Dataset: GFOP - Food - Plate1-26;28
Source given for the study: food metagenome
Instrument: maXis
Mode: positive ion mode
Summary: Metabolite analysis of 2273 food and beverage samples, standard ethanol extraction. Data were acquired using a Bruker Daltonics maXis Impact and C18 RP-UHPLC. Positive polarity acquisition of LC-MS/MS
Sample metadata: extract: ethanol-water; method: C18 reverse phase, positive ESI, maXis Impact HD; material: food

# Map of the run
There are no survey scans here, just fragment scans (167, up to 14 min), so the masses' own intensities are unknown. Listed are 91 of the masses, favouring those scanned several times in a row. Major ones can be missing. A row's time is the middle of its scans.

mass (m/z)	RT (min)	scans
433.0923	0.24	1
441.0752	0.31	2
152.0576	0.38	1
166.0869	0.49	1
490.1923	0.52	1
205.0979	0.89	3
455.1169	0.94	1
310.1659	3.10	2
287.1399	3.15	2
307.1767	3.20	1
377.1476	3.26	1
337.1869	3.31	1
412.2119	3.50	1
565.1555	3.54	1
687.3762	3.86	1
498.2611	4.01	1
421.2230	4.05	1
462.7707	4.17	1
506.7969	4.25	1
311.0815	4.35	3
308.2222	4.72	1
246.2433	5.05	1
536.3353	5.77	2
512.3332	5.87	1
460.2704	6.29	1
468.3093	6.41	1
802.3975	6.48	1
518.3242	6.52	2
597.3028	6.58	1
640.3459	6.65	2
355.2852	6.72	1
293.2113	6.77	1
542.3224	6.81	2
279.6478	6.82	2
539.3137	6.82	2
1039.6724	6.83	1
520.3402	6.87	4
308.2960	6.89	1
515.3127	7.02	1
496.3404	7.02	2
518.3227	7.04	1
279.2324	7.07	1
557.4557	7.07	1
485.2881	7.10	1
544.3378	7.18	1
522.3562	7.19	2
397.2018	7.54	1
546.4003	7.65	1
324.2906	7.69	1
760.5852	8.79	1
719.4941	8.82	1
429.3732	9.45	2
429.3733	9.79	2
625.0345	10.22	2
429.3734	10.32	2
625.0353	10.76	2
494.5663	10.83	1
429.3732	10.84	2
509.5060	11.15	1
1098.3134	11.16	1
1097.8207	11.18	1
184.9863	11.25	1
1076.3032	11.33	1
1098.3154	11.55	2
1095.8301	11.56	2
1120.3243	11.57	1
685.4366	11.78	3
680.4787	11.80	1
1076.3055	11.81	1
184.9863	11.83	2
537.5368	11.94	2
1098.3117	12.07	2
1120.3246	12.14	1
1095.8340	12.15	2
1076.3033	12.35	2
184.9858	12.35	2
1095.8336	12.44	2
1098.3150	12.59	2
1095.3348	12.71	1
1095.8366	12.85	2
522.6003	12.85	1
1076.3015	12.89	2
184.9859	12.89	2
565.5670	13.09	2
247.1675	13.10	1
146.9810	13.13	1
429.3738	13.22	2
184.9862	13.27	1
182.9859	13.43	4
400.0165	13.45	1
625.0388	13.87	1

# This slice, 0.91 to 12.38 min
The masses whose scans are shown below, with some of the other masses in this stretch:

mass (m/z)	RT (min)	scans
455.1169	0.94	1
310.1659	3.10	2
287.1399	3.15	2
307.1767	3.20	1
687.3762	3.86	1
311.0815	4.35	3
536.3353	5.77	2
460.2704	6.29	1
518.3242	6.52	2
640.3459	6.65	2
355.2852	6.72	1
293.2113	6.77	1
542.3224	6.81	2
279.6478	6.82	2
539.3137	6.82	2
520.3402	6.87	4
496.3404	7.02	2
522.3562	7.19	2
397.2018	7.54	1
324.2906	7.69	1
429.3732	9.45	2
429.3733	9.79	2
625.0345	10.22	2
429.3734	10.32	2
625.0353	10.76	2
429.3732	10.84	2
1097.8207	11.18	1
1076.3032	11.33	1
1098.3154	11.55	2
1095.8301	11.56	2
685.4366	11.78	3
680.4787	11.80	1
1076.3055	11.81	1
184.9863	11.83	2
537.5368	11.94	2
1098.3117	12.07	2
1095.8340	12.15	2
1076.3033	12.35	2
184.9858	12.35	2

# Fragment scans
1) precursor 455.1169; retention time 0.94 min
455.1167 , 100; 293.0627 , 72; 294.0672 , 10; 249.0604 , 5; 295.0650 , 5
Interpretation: Best ion formula, uncertain: C18H24NaO12+. A better scan would help confirm this.

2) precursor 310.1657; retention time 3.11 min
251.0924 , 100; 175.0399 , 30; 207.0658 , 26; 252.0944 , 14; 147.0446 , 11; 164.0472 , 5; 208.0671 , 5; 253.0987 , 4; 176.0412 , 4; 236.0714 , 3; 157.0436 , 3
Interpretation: Composition C16H24NO5+; not identified further. Likely class: Cinnamic acids and derivatives. A better scan would help confirm this.
Annotated peaks: 147.0446: C9H7O2+ loss of C7H17NO3 | 207.0658: C11H11O4+ loss of C5H13NO | 251.0924: C13H15O5+ loss of C3H9N

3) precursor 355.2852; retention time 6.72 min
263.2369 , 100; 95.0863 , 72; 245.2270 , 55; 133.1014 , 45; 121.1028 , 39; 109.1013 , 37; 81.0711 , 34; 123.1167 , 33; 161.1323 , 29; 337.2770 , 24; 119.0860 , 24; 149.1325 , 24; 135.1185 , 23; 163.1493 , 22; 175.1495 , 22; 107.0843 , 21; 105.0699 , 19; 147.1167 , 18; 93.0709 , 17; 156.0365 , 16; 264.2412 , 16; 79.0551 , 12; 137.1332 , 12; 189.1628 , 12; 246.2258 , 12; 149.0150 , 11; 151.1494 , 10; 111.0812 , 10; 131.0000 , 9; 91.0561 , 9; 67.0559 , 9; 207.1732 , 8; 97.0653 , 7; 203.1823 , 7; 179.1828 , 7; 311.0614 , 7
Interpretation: Likely formula C21H38O4 ([M+H]+, ion C21H39O4+).
Annotated peaks: 79.0551: C6H7+ | 81.0711: C6H9+ | 93.0709: C7H9+ | 95.0863: C7H11+ | 97.0653: C6H9O+ | 105.0699: C8H9+ | 109.1013: C8H13+ | 111.0812: C7H11O+ | 119.0860: C9H11+ | 123.1167: C9H15+ | 133.1014: C10H13+ | 137.1332: C10H17+ | 147.1167: C11H15+ | 149.1325: C11H17+ | 151.1494: C11H19+ | 161.1323: C12H17+ | 163.1493: C12H19+ loss of C9H20O4 | 175.1495: C13H19+ | 245.2270: C18H29+ | 263.2369: C18H31O+ loss of C3H8O3

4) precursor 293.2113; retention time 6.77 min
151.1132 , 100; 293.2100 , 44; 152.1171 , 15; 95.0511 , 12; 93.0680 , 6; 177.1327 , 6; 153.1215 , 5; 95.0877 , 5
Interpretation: Composition C18H29O3+; not identified further. A better scan would help confirm this.
Annotated peaks: 151.1132: C10H15O+ loss of C8H14O2 | 293.2100: C18H29O3+ precursor
Structure candidates for C18H28O3 [M+H]+, most likely first: FA 18:4+1O, CCC=CCC1C(=O)C=CC1CCCCCCCC(=O)O, p=0.12 | other, p=0.88

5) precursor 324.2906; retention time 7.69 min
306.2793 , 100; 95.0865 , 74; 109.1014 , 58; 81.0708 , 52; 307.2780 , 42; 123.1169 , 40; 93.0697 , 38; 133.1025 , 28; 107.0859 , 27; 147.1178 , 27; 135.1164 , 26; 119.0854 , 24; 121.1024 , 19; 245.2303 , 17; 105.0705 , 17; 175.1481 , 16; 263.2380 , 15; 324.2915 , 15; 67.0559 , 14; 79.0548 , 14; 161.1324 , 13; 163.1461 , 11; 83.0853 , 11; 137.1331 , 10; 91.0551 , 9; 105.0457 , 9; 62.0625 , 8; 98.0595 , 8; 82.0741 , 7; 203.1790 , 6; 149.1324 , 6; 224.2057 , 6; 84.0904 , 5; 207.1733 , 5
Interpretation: Likely formula C20H37NO2 ([M+H]+, ion C20H38NO2+).
Annotated peaks: 79.0548: C6H7+ | 81.0708: C6H9+ | 83.0853: C6H11+ | 91.0551: C7H7+ | 93.0697: C7H9+ | 95.0865: C7H11+ | 98.0595: C5H8NO+ | 105.0705: C8H9+ | 107.0859: C8H11+ | 109.1014: C8H13+ | 119.0854: C9H11+ | 121.1024: C9H13+ | 123.1169: C9H15+ | 133.1025: C10H13+ | 135.1164: C10H15+ loss of C10H23NO2 | 137.1331: C10H17+ loss of C10H21NO2 | 147.1178: C11H15+ | 149.1324: C11H17+ loss of C9H21NO2 | 161.1324: C12H17+ | 175.1481: C13H19+ | 263.2380: C18H31O+ loss of C2H7NO | 306.2793: C20H36NO+ loss of H2O | 324.2915: C20H38NO2+ precursor

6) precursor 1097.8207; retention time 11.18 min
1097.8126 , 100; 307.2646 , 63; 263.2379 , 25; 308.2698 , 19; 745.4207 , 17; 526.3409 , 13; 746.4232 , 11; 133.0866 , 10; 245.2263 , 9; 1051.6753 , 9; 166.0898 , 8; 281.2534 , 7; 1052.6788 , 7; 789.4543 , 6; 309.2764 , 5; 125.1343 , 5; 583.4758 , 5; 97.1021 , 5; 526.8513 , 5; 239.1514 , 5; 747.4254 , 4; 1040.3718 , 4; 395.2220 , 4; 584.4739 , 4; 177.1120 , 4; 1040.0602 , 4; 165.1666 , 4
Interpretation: Small ions: 133.0866 C6H13O3+, 97.1021 C7H13+.

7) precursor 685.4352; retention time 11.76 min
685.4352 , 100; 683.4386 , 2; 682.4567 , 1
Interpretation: Composition C42H63NaO4P+; not identified further. This ion alone may not settle the call.

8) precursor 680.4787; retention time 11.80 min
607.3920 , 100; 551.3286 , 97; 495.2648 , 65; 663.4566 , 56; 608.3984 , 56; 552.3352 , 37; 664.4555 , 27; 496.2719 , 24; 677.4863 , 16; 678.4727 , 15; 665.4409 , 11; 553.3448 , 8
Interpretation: Likely Tris(2,4-di-tert-butylphenyl)phosphate, CC(C)(C)c1ccc(OP(=O)(Oc2ccc(C(C)(C)C)cc2C(C)(C)C)Oc2ccc(C(C)(C)C)cc2C(C)(C)C)c(C(C)(C)C)c1 (C42H63O4P, [M+NH4]+). Likely class: Organic phosphoric acids and derivatives.
Annotated peaks: 551.3286: C34H48O4P+ loss of C8H19N | 553.3448: C34H50O4P+ loss of C8H17N | 607.3920: C38H56O4P+ loss of C4H11N | 608.3984: C38H57O4P+• | 663.4566: C42H64O4P+ loss of NH3
Structure candidates for C42H63O4P [M+NH4]+, most likely first: Tris(2,4-di-tert-butylphenyl)phosphate, CC(C)(C)c1ccc(OP(=O)(Oc2ccc(C(C)(C)C)cc2C(C)(C)C)Oc2ccc(C(C)(C)C)cc2C(C)(C)C)c(C(C)(C)C)c1, p=0.79 | other, p=0.21

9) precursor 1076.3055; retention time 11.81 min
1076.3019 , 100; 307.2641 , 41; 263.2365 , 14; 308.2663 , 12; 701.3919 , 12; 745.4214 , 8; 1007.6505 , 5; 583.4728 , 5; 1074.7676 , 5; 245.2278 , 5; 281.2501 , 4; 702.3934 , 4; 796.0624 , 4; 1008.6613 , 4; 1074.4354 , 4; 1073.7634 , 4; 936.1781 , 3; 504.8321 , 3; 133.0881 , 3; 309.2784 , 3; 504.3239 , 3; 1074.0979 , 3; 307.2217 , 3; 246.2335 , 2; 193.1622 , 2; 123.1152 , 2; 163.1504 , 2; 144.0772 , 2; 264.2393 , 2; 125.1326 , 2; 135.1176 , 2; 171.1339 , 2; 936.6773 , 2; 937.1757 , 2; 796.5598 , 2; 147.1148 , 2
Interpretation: Small ions: 144.0772 C5H10N3O2+, 125.1326 C9H17+.

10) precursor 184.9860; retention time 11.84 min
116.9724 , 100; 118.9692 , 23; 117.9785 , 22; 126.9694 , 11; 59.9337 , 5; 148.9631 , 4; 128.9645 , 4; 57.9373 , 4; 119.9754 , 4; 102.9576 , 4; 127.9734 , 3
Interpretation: Likely inorganic or metal-containing ion.

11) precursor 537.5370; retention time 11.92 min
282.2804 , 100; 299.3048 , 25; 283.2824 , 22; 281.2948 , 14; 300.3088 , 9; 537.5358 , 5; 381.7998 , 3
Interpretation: Tentatively N-[2-(hexadecanoylamino)ethyl]hexadecanamide, CCCCCCCCCCCCCCCC(=O)NCCNC(=O)CCCCCCCCCCCCCCC or a related isomer (C34H68N2O2, [M+H]+). Likely class: Fatty Acyls.
Annotated peaks: 282.2804: C18H36NO+ | 537.5358: C34H69N2O2+ precursor

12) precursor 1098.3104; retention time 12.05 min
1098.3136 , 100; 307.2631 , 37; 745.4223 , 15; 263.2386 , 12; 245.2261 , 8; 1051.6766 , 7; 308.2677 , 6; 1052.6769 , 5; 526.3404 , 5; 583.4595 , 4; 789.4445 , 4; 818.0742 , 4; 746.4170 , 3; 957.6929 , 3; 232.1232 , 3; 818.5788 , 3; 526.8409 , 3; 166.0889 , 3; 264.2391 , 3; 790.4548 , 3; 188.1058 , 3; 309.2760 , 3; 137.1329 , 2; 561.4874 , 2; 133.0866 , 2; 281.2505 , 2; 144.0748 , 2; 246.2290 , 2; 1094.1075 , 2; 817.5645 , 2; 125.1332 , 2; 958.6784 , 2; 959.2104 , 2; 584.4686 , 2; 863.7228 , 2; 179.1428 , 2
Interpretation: Small ions: 137.1329 C10H17+, 133.0866 C6H13O3+, 125.1332 C9H17+.

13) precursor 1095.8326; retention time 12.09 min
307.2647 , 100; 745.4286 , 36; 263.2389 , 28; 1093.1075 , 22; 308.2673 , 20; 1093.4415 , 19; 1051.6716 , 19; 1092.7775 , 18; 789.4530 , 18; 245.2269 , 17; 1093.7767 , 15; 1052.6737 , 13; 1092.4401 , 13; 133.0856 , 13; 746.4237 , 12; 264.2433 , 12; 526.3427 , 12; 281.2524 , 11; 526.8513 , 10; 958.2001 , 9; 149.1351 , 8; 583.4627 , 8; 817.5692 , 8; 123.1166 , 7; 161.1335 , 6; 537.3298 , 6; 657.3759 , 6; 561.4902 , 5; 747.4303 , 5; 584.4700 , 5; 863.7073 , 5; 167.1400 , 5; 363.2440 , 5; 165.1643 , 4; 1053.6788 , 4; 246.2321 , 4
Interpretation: Small ions: 161.1335 C12H17+, 123.1166 C9H15+.

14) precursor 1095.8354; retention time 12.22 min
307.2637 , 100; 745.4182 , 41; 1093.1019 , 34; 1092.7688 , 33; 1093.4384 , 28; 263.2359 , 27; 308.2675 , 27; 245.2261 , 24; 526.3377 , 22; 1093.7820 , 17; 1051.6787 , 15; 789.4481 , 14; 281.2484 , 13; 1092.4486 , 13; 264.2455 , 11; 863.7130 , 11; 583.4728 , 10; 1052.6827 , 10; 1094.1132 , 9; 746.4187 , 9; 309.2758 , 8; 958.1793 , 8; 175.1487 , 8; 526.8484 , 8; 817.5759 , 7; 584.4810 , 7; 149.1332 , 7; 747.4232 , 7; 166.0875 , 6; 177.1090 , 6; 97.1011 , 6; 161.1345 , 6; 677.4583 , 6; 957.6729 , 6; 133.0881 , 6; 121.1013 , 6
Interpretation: Small ions: 166.0875 C9H12NO2+, 149.1332 C11H17+, 121.1013 C9H13+, 97.1011 C7H13+.

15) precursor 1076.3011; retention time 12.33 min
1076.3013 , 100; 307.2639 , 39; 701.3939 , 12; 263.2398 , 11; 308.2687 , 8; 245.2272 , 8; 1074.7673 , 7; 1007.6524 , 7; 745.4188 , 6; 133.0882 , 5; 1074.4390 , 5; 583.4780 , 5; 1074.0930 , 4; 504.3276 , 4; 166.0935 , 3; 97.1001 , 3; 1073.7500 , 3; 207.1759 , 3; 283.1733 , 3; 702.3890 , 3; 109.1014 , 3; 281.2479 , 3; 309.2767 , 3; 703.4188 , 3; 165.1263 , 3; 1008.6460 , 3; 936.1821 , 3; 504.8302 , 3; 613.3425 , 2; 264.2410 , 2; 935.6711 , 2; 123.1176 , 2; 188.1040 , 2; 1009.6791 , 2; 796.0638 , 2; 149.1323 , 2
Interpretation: Small ions: 123.1176 C9H15+, 109.1014 C8H13+.

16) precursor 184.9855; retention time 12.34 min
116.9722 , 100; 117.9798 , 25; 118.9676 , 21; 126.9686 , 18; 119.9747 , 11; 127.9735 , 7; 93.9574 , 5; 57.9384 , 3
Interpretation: Likely inorganic or metal-containing ion.

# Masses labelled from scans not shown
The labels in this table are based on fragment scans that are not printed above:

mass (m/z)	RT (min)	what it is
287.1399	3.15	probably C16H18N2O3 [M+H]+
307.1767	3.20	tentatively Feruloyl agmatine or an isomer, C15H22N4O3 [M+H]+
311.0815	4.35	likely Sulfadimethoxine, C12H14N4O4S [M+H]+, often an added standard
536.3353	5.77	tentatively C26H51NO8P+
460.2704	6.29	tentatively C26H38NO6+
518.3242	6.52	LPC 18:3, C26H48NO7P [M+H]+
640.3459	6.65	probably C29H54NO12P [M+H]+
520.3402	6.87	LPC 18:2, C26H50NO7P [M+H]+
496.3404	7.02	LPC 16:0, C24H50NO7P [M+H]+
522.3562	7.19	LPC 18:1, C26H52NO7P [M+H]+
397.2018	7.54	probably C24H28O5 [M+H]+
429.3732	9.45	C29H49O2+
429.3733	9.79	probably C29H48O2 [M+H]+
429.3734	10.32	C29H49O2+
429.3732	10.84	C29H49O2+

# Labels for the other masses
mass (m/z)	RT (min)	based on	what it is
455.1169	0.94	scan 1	tentatively C18H24NaO12+
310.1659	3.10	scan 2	probably C16H24NO5+
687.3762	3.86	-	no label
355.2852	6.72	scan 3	probably C21H38O4 [M+H]+
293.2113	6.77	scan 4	probably C18H29O3+
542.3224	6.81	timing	probably [M+Na]+ of the molecule that gives 520.3402 (LPC 18:2)
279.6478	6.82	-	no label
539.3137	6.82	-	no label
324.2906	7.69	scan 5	probably C20H37NO2 [M+H]+
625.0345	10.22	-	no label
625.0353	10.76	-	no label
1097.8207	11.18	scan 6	no label
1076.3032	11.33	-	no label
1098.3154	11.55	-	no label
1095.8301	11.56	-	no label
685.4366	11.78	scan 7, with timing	probably [M+Na]+ of the molecule that gives 680.4787 (likely Tris(2,4-di-tert-butylphenyl)phosphate), usually a lab contaminant
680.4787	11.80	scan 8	likely Tris(2,4-di-tert-butylphenyl)phosphate, C42H63O4P [M+NH4]+, usually a lab contaminant
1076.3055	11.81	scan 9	no label
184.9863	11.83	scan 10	probably an inorganic or metal-containing ion
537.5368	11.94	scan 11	tentatively N-[2-(hexadecanoylamino)ethyl]hexadecanamide or an isomer, C34H68N2O2 [M+H]+, usually a lab contaminant
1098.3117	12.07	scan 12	no label
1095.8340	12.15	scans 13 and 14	no label
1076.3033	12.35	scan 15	no label
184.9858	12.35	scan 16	probably an inorganic or metal-containing ion

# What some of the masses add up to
- At 6.87 min, 2 masses probably come from one molecule, LPC 18:2 (C26H50NO7P): 520.3402 [M+H]+ and 542.3224 [M+Na]+.
- At 11.80 min, 2 masses probably come from one molecule, likely Tris(2,4-di-tert-butylphenyl)phosphate (C42H63O4P), usually a lab contaminant: 680.4787 [M+NH4]+ and 685.4366 [M+Na]+.